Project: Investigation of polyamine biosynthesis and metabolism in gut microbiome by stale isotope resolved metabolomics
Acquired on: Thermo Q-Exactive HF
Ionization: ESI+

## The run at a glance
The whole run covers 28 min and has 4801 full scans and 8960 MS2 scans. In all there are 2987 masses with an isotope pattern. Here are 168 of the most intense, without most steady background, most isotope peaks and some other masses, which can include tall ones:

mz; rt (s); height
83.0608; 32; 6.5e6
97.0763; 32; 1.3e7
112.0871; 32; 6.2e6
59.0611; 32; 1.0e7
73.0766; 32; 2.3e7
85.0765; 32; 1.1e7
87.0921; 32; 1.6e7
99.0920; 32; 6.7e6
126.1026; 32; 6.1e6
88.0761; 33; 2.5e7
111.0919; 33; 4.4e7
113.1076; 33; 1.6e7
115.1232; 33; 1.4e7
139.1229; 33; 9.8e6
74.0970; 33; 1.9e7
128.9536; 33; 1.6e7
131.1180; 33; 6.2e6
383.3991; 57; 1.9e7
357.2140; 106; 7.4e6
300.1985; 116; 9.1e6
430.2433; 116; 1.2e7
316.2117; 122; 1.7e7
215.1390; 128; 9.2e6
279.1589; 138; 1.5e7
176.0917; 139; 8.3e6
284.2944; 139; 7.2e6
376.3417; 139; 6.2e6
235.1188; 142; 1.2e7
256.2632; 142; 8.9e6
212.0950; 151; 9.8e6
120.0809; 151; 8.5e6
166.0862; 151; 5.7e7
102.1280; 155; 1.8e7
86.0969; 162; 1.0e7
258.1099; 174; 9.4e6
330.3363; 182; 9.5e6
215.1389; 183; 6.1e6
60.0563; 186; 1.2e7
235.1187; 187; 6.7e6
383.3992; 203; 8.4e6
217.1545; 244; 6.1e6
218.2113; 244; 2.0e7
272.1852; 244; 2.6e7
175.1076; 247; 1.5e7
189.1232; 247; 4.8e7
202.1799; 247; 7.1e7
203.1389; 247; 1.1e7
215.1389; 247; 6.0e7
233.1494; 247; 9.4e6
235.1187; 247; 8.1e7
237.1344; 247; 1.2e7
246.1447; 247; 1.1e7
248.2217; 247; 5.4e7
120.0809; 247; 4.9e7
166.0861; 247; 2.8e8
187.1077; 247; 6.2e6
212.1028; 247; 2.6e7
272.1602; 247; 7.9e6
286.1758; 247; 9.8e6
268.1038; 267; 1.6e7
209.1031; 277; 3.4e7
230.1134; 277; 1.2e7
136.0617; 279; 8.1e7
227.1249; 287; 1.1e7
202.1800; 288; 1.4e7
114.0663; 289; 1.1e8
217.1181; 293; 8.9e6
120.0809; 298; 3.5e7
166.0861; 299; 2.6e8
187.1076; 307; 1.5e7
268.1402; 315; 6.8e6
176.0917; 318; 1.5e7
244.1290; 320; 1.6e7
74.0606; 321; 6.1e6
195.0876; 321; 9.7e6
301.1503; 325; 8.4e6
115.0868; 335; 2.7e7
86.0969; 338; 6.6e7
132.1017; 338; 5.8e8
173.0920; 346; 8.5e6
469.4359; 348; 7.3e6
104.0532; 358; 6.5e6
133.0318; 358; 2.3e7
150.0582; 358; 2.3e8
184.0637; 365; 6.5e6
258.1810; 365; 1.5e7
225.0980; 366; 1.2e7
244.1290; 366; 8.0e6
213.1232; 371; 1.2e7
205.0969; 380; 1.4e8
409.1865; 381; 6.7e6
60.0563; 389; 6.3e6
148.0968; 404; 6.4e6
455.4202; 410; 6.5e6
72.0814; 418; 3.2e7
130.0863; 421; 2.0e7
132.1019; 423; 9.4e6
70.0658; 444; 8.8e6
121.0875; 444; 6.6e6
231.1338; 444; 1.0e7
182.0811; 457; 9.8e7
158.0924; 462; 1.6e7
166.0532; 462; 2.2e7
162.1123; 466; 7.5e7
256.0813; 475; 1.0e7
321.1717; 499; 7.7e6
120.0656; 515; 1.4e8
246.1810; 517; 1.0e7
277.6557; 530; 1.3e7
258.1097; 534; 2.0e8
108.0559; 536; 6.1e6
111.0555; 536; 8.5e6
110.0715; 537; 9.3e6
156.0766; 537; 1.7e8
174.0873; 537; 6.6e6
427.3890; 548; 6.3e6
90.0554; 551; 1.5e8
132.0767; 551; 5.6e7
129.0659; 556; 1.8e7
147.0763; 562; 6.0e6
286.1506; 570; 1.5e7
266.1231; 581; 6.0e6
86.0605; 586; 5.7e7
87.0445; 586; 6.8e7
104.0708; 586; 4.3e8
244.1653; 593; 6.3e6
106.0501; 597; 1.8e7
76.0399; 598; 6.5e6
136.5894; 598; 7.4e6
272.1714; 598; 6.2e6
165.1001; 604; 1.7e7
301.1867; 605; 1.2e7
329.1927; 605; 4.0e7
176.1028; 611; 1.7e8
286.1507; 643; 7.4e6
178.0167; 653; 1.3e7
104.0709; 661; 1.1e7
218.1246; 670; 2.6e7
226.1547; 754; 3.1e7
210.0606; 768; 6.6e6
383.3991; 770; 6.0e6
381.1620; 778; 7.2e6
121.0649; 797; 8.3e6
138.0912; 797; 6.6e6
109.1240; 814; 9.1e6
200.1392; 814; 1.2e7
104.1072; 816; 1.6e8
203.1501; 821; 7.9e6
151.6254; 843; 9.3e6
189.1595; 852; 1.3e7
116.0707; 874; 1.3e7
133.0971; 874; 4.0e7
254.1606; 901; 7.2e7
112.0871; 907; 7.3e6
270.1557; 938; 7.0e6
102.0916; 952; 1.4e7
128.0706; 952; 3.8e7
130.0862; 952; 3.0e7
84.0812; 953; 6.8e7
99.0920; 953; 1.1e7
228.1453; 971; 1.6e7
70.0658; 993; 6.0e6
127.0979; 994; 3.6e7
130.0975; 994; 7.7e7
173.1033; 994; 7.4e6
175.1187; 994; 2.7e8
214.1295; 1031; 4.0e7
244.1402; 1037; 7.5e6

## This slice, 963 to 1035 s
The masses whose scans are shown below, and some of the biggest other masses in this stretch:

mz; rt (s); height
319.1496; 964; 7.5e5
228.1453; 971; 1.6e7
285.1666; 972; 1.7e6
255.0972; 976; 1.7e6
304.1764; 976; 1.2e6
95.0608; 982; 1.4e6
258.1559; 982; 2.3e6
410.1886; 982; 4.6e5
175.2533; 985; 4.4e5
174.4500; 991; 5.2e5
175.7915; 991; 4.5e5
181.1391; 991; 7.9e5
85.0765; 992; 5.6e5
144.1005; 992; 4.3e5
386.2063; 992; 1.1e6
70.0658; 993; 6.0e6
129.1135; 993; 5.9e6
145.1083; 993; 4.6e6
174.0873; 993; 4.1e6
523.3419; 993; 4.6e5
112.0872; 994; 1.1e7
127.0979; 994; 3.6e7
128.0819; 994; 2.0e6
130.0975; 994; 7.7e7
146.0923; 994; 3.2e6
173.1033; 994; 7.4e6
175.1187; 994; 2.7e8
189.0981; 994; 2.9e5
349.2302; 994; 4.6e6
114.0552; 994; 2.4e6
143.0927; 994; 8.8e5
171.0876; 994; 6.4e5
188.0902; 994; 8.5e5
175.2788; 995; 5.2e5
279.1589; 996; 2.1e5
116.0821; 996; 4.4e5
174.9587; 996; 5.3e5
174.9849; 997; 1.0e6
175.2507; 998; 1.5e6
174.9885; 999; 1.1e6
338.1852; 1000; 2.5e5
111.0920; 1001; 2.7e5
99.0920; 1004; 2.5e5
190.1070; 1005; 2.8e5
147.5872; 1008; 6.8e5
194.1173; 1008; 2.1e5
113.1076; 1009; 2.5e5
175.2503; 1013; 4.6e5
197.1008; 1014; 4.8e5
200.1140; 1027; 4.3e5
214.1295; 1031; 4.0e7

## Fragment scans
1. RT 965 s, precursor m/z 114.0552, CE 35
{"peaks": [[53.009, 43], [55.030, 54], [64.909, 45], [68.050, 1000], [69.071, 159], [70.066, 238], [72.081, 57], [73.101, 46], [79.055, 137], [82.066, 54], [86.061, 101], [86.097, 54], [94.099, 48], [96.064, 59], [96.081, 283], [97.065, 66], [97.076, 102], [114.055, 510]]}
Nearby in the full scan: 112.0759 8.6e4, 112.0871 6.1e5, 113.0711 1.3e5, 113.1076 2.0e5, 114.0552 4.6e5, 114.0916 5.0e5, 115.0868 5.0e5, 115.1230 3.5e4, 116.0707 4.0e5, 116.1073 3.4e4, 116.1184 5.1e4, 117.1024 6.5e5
Likely formula C5H7NO2 ([M+H]+, ion C5H8NO2+). Likely class: Carboxylic acids and derivatives.
Chance of each structure for C5H7NO2 [M+H]+: 3,4-Dihydro-2H-pyrrole-5-carboxylic acid, O=C(O)C1=NCCC1 25%; none of these 75%
Peaks: 68.050 C4H6N+; 70.066 C4H8N+; 86.061 C4H8NO+; 114.055 precursor

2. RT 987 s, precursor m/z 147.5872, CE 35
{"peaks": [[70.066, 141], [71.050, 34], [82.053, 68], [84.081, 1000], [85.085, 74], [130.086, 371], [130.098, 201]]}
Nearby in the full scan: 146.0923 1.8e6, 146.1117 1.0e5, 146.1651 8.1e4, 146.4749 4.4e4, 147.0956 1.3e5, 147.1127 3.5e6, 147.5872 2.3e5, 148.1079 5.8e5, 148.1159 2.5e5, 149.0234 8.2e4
Unknown. The spectrum may be mixed.

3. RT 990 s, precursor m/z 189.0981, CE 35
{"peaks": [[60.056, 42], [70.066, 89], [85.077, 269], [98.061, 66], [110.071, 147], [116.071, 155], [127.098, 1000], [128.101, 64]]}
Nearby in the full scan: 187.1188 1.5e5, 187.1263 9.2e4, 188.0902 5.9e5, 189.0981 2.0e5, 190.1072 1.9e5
Likely formula C6H12N4O3 ([M+H]+, ion C6H13N4O3+). Likely class: Carboxylic acids and derivatives.
Chance of each structure for C6H12N4O3 [M+H]+: 3-hydroxy-enduracididine, N=C1NCC(C(O)C(N)C(=O)O)N1 12%; none of these 88%
Peaks: 70.066 C4H8N+; 85.077 C4H9N2+; 98.061 C5H8NO+; 110.071 C5H8N3+; 116.071 C5H10NO2+; 127.098 C5H11N4+

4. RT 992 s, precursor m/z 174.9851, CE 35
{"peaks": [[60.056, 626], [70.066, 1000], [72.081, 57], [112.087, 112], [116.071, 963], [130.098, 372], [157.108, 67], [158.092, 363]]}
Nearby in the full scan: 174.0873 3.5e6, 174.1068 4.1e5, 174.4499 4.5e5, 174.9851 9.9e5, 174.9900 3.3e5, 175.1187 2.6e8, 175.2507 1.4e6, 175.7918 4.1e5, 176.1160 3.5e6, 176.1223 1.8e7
No annotation. The spectrum may be mixed.

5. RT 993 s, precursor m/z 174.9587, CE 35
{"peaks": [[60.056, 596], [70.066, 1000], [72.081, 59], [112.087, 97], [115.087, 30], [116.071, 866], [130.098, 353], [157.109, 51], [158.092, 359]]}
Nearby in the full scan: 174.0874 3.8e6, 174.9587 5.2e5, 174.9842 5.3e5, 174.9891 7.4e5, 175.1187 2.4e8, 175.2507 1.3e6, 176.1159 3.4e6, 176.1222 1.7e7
Not annotated. The spectrum may be mixed.

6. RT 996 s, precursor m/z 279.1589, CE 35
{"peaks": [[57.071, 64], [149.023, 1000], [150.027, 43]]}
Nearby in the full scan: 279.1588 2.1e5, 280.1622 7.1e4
Likely formula C16H22O4 ([M+H]+, ion C16H23O4+). Likely class: Benzene and substituted derivatives.
Peaks: 57.071 C4H9+; 149.023 C8H5O3+

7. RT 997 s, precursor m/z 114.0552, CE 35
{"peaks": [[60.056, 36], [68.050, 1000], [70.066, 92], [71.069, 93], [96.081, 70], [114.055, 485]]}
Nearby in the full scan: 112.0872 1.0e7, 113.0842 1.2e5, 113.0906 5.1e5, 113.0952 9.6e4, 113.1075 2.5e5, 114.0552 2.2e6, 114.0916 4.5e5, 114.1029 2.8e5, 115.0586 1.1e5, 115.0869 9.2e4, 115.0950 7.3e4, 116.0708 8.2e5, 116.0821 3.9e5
Likely formula C5H7NO2 ([M+H]+, ion C5H8NO2+). Likely class: Carboxylic acids and derivatives.
Chance of each structure: 1-Pyrroline-5-carboxylic acid, O=C(O)C1CCC=N1 as [M+H]+ 25%; 4-hydroxyproline, O=C(O)C1CC(O)CN1 as [M+H-H2O]+ 10%; Propargylglycine, C#CCC(N)C(=O)O as [M+H]+ 6%; none of these 59%
Peaks: 68.050 C4H6N+; 70.066 C4H8N+; 114.055 precursor

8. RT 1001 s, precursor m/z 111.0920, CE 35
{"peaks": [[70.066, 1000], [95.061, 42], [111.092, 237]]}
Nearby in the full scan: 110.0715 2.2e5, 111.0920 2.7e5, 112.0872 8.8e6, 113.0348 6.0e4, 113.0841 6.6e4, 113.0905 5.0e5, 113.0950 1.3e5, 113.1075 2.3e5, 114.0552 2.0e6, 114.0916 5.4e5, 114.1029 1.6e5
Best ion formula, uncertain: C6H11N2+.
Peaks: 70.066 C4H8N+; 95.061 C5H7N2+; 111.092 precursor

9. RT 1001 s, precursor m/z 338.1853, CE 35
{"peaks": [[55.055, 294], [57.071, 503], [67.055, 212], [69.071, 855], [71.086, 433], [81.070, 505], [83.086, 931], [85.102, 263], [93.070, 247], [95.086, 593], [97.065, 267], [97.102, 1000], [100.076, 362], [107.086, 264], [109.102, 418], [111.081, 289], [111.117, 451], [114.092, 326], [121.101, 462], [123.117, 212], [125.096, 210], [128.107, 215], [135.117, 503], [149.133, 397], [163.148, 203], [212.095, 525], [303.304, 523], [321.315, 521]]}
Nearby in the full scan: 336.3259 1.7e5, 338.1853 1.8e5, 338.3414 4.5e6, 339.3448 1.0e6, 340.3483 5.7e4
Fragments with one fitting formula: 163.148 C12H19+, 149.133 C11H17+, 135.117 C10H15+, 128.107 C7H14NO+, 125.096 C8H13O+, 123.117 C9H15+, 121.101 C9H13+, 114.092 C6H12NO+, 111.117 C8H15+, 111.081 C7H11O+, 109.102 C8H13+, 107.086 C8H11+, 100.076 C5H10NO+, 97.102 C7H13+, 97.065 C6H9O+, 95.086 C7H11+, 93.070 C7H9+, 85.102 C6H13+, 83.086 C6H11+, 81.070 C6H9+, 71.086 C5H11+, 69.071 C5H9+. Tentative formulas, best first: C20H24N3O2+ 0.09. The spectrum may be mixed.

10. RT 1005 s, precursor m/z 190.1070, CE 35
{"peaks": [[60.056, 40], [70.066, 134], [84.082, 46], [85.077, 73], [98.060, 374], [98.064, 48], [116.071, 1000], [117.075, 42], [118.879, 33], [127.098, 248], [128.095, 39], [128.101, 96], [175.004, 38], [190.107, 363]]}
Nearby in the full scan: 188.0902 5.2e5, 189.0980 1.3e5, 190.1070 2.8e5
Ion formula C8H16NO4+; adduct and structure open. Likely class: Carboxylic acids and derivatives.
Peaks: 70.066 C4H8N+; 84.082 C5H10N+; 98.060 C5H8NO+; 116.071 C5H10NO2+; 190.107 precursor

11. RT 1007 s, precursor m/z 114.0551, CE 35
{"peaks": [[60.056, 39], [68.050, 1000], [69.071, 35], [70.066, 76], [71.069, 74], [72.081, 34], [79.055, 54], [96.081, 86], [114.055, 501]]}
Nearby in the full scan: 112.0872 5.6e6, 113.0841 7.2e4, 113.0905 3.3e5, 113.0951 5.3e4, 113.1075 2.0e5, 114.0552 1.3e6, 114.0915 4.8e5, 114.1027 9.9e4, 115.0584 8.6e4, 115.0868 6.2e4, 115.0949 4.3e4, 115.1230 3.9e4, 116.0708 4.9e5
Ion formula C5H8NO2+; adduct and structure open. Likely class: Carboxylic acids and derivatives.
Chance of each structure: 1-Pyrroline-5-carboxylic acid, O=C(O)C1CCC=N1 as [M+H]+ 13%; 4-hydroxyproline, O=C(O)C1CC(O)CN1 as [M+H-H2O]+ 5%; Propargylglycine, C#CCC(N)C(=O)O as [M+H]+ 4%; Acetic acid, 2-(prop-2-ynylamino)-, C#CCNCC(=O)O as [M+H]+ 3%; none of these 75%
Peaks: 68.050 C4H6N+; 70.066 C4H8N+; 114.055 precursor

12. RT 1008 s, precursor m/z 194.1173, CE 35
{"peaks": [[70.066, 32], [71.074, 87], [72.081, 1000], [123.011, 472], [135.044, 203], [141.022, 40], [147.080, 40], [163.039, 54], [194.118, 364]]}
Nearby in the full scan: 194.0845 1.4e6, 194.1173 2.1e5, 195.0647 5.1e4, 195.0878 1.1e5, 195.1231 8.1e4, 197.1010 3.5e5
Fragments with one fitting formula: 72.081 C4H10N+. The spectrum may be mixed.

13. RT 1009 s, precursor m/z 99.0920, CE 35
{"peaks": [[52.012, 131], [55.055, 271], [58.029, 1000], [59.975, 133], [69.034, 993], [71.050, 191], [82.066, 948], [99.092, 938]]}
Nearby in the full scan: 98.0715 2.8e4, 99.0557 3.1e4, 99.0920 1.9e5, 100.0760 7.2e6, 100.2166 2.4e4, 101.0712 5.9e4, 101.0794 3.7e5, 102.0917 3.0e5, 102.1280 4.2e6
Mass differences fit NH3 to 82.066. Fragments with one fitting formula: 82.066 C5H8N+.

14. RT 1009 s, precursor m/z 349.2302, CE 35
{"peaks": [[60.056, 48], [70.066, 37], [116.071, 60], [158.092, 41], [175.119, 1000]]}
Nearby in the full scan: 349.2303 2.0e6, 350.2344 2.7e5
Ion formula C12H29N8O4+; adduct and structure open. Likely class: Carboxylic acids and derivatives.
Peaks: 116.071 C5H10NO2+; 158.092 C6H12N3O2+; 175.119 C6H15N4O2+

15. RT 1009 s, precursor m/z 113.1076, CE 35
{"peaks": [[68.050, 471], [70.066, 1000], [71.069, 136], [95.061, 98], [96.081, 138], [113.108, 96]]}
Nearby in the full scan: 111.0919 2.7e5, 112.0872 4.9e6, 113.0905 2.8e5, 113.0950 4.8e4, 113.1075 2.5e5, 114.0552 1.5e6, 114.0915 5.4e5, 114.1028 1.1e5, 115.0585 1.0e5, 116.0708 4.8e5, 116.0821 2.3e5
Likely formula C6H12N2 ([M+H]+, ion C6H13N2+).
Peaks: 68.050 C4H6N+; 70.066 C4H8N+; 96.081 C6H10N+; 113.108 precursor

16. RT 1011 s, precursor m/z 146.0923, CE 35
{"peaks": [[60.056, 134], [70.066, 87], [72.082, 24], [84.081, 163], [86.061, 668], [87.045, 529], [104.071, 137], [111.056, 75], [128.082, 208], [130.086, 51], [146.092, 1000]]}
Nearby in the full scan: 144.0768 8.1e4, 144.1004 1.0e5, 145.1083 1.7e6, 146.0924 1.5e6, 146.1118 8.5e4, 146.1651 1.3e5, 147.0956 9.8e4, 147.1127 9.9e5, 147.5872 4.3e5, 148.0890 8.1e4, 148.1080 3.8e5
Likely formula C5H11N3O2 ([M+H]+, ion C5H12N3O2+). Likely class: Carboxylic acids and derivatives.
Chance of each structure for C5H11N3O2 [M+H]+: 4-guanidinobutanoic acid, NC(N)=NCCCC(=O)O 46%; 4-(hydrazinylmethylideneamino)butanoic acid, NN=CNCCCC(=O)O 17%; none of these 37%
Peaks: 70.066 C4H8N+; 86.061 C4H8NO+; 87.045 C4H7O2+; 104.071 C4H10NO2+; 111.056 C5H7N2O+; 128.082 C5H10N3O+; 146.092 precursor

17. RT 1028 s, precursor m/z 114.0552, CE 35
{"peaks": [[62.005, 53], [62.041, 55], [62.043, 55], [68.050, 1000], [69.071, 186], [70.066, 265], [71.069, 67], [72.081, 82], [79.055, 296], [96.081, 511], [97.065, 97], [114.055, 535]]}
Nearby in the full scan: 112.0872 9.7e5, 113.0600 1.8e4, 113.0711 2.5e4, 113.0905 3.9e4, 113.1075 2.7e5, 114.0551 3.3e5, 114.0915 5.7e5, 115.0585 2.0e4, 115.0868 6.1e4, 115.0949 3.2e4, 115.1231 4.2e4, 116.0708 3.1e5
Likely formula C5H7NO2 ([M+H]+, ion C5H8NO2+). Likely class: Carboxylic acids and derivatives.
Chance of each structure for C5H7NO2 [M+H]+: 3,4-Dihydro-2H-pyrrole-5-carboxylic acid, O=C(O)C1=NCCC1 25%; none of these 75%
Peaks: 68.050 C4H6N+; 70.066 C4H8N+; 114.055 precursor

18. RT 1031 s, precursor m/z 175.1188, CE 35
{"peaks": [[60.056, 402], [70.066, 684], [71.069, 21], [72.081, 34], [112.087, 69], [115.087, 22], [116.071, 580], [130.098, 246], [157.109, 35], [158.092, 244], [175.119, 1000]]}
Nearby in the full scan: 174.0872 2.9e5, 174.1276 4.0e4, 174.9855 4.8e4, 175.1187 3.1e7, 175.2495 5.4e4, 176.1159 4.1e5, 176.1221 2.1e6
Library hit: Arginine; C6H14N4O2; [M+H]+; N=C(N)NCCCC(N)C(=O)O. Belongs to Organic acids and derivatives > Carboxylic acids and derivatives.
Peaks: 70.066 C4H8N+; 72.081 C4H10N+; 112.087 C5H10N3+; 115.087 C5H11N2O+; 116.071 C5H10NO2+; 130.098 C5H12N3O+; 157.109 C6H13N4O+; 158.092 C6H12N3O2+; 175.119 precursor

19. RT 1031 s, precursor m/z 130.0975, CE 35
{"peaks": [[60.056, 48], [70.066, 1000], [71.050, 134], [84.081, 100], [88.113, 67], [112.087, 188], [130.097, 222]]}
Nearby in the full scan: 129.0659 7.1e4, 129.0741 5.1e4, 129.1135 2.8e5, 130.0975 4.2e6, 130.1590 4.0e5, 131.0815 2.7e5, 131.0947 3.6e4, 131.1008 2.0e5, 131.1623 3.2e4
Elutes with scan 18, which has this ion among its fragments, so it may be a piece broken off in the ion source. From this scan alone: Ion formula C5H12N3O+; adduct and structure open. May be an in-source fragment.
Peaks: 70.066 C4H8N+; 71.050 C4H7O+; 112.087 C5H10N3+; 130.097 precursor

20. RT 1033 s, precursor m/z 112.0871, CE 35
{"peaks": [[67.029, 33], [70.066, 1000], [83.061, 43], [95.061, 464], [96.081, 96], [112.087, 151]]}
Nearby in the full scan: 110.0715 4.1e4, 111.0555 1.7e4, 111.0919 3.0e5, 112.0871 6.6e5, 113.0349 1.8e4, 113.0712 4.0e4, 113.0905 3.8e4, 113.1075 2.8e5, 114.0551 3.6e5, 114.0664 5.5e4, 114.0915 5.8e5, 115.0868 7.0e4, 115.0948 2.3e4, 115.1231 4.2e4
Appears at about the same time as scan 18, which has this ion among its fragments, so it may be a piece broken off in the ion source. From this scan alone: Likely formula C5H9N3 ([M+H]+, ion C5H10N3+).
Chance of each structure for C5H9N3 [M+H]+: Histamine, NCCc1c[nH]cn1 41%; none of these 59%
Peaks: 70.066 C4H8N+; 83.061 C4H7N2+; 95.061 C5H7N2+; 112.087 precursor

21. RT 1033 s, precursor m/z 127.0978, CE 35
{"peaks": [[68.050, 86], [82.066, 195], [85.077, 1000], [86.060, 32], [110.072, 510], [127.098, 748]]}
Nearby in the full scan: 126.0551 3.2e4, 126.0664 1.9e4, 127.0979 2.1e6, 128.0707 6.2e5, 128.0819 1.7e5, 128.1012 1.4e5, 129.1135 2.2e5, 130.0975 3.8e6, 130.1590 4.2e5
Likely formula C5H10N4 ([M+H]+, ion C5H11N4+). Likely class: Organonitrogen compounds.
Chance of each structure for C5H10N4 [M+H]+: 2-(3-cyanopropyl)guanidine, N#CCCCN=C(N)N 49%; 5,6-dihydro-1H-pyridazine-2-carboximidamide, N=C(N)N1C=CCCN1 4%; none of these 47%
Peaks: 68.050 C4H6N+; 85.077 C4H9N2+; 110.072 C5H8N3+; 127.098 precursor

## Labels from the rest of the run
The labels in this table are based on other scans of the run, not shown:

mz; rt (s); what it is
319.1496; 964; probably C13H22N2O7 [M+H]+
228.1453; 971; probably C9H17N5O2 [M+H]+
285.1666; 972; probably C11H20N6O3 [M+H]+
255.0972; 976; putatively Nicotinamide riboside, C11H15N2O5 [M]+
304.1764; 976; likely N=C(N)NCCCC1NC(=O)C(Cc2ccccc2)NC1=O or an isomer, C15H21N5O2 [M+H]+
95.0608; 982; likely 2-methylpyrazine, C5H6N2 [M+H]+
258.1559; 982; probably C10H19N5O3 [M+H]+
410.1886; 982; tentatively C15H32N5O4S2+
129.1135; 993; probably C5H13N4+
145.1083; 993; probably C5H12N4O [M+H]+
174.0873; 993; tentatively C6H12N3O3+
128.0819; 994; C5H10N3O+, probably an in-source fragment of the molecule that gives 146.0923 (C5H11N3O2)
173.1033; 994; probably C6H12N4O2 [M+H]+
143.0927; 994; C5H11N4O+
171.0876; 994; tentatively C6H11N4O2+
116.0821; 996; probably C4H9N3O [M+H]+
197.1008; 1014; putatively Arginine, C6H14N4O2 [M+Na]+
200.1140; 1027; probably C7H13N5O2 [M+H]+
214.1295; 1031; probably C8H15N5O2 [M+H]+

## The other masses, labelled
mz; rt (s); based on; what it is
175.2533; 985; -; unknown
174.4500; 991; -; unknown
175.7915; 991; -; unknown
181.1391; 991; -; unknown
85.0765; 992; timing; probably an in-source fragment of the molecule that gives 189.0981 (C6H12N4O3)
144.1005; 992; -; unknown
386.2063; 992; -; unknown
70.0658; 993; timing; probably an in-source fragment of the molecule that gives 175.1187 (putatively Arginine)
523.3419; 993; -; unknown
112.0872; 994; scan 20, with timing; C5H10N3+, probably an in-source fragment of the molecule that gives 175.1187 (putatively Arginine)
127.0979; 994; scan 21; probably C5H10N4 [M+H]+
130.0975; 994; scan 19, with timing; C5H12N3O+, probably an in-source fragment of the molecule that gives 175.1187 (putatively Arginine)
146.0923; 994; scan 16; probably C5H11N3O2 [M+H]+
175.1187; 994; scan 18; putatively Arginine, C6H14N4O2 [M+H]+
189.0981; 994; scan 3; probably C6H12N4O3 [M+H]+
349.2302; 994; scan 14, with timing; probably [2M+H]+ of the molecule that gives 175.1187 (putatively Arginine)
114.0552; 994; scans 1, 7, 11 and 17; probably C5H7NO2 [M+H]+
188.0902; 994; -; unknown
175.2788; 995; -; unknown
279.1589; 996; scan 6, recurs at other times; probably C16H22O4 [M+H]+ (perhaps background, or a peak's tail)
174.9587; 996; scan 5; unknown
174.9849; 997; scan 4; unknown
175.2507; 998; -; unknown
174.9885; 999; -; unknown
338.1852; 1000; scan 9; unknown
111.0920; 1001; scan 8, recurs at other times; tentatively C6H11N2+ (perhaps background, or a peak's tail)
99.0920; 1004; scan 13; unknown
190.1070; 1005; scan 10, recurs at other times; C8H16NO4+ (perhaps background, or a peak's tail)
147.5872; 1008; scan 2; unknown
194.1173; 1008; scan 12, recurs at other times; unknown (perhaps background, or a peak's tail)
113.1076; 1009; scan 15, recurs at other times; probably C6H12N2 [M+H]+ (perhaps background, or a peak's tail)
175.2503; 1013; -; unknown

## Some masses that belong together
- At 994 s, 5 masses probably come from one molecule, putatively Arginine (C6H14N4O2): 175.1187 [M+H]+, 349.2302 [2M+H]+, 70.0658 fragment, 112.0872 fragment and 130.0975 fragment.
- At 994 s, 2 masses probably come from one molecule, C5H11N3O2: 146.0923 [M+H]+ and 128.0819 fragment.
- At 994 s, 2 masses probably come from one molecule, C6H12N4O3: 189.0981 [M+H]+ and 85.0765 fragment.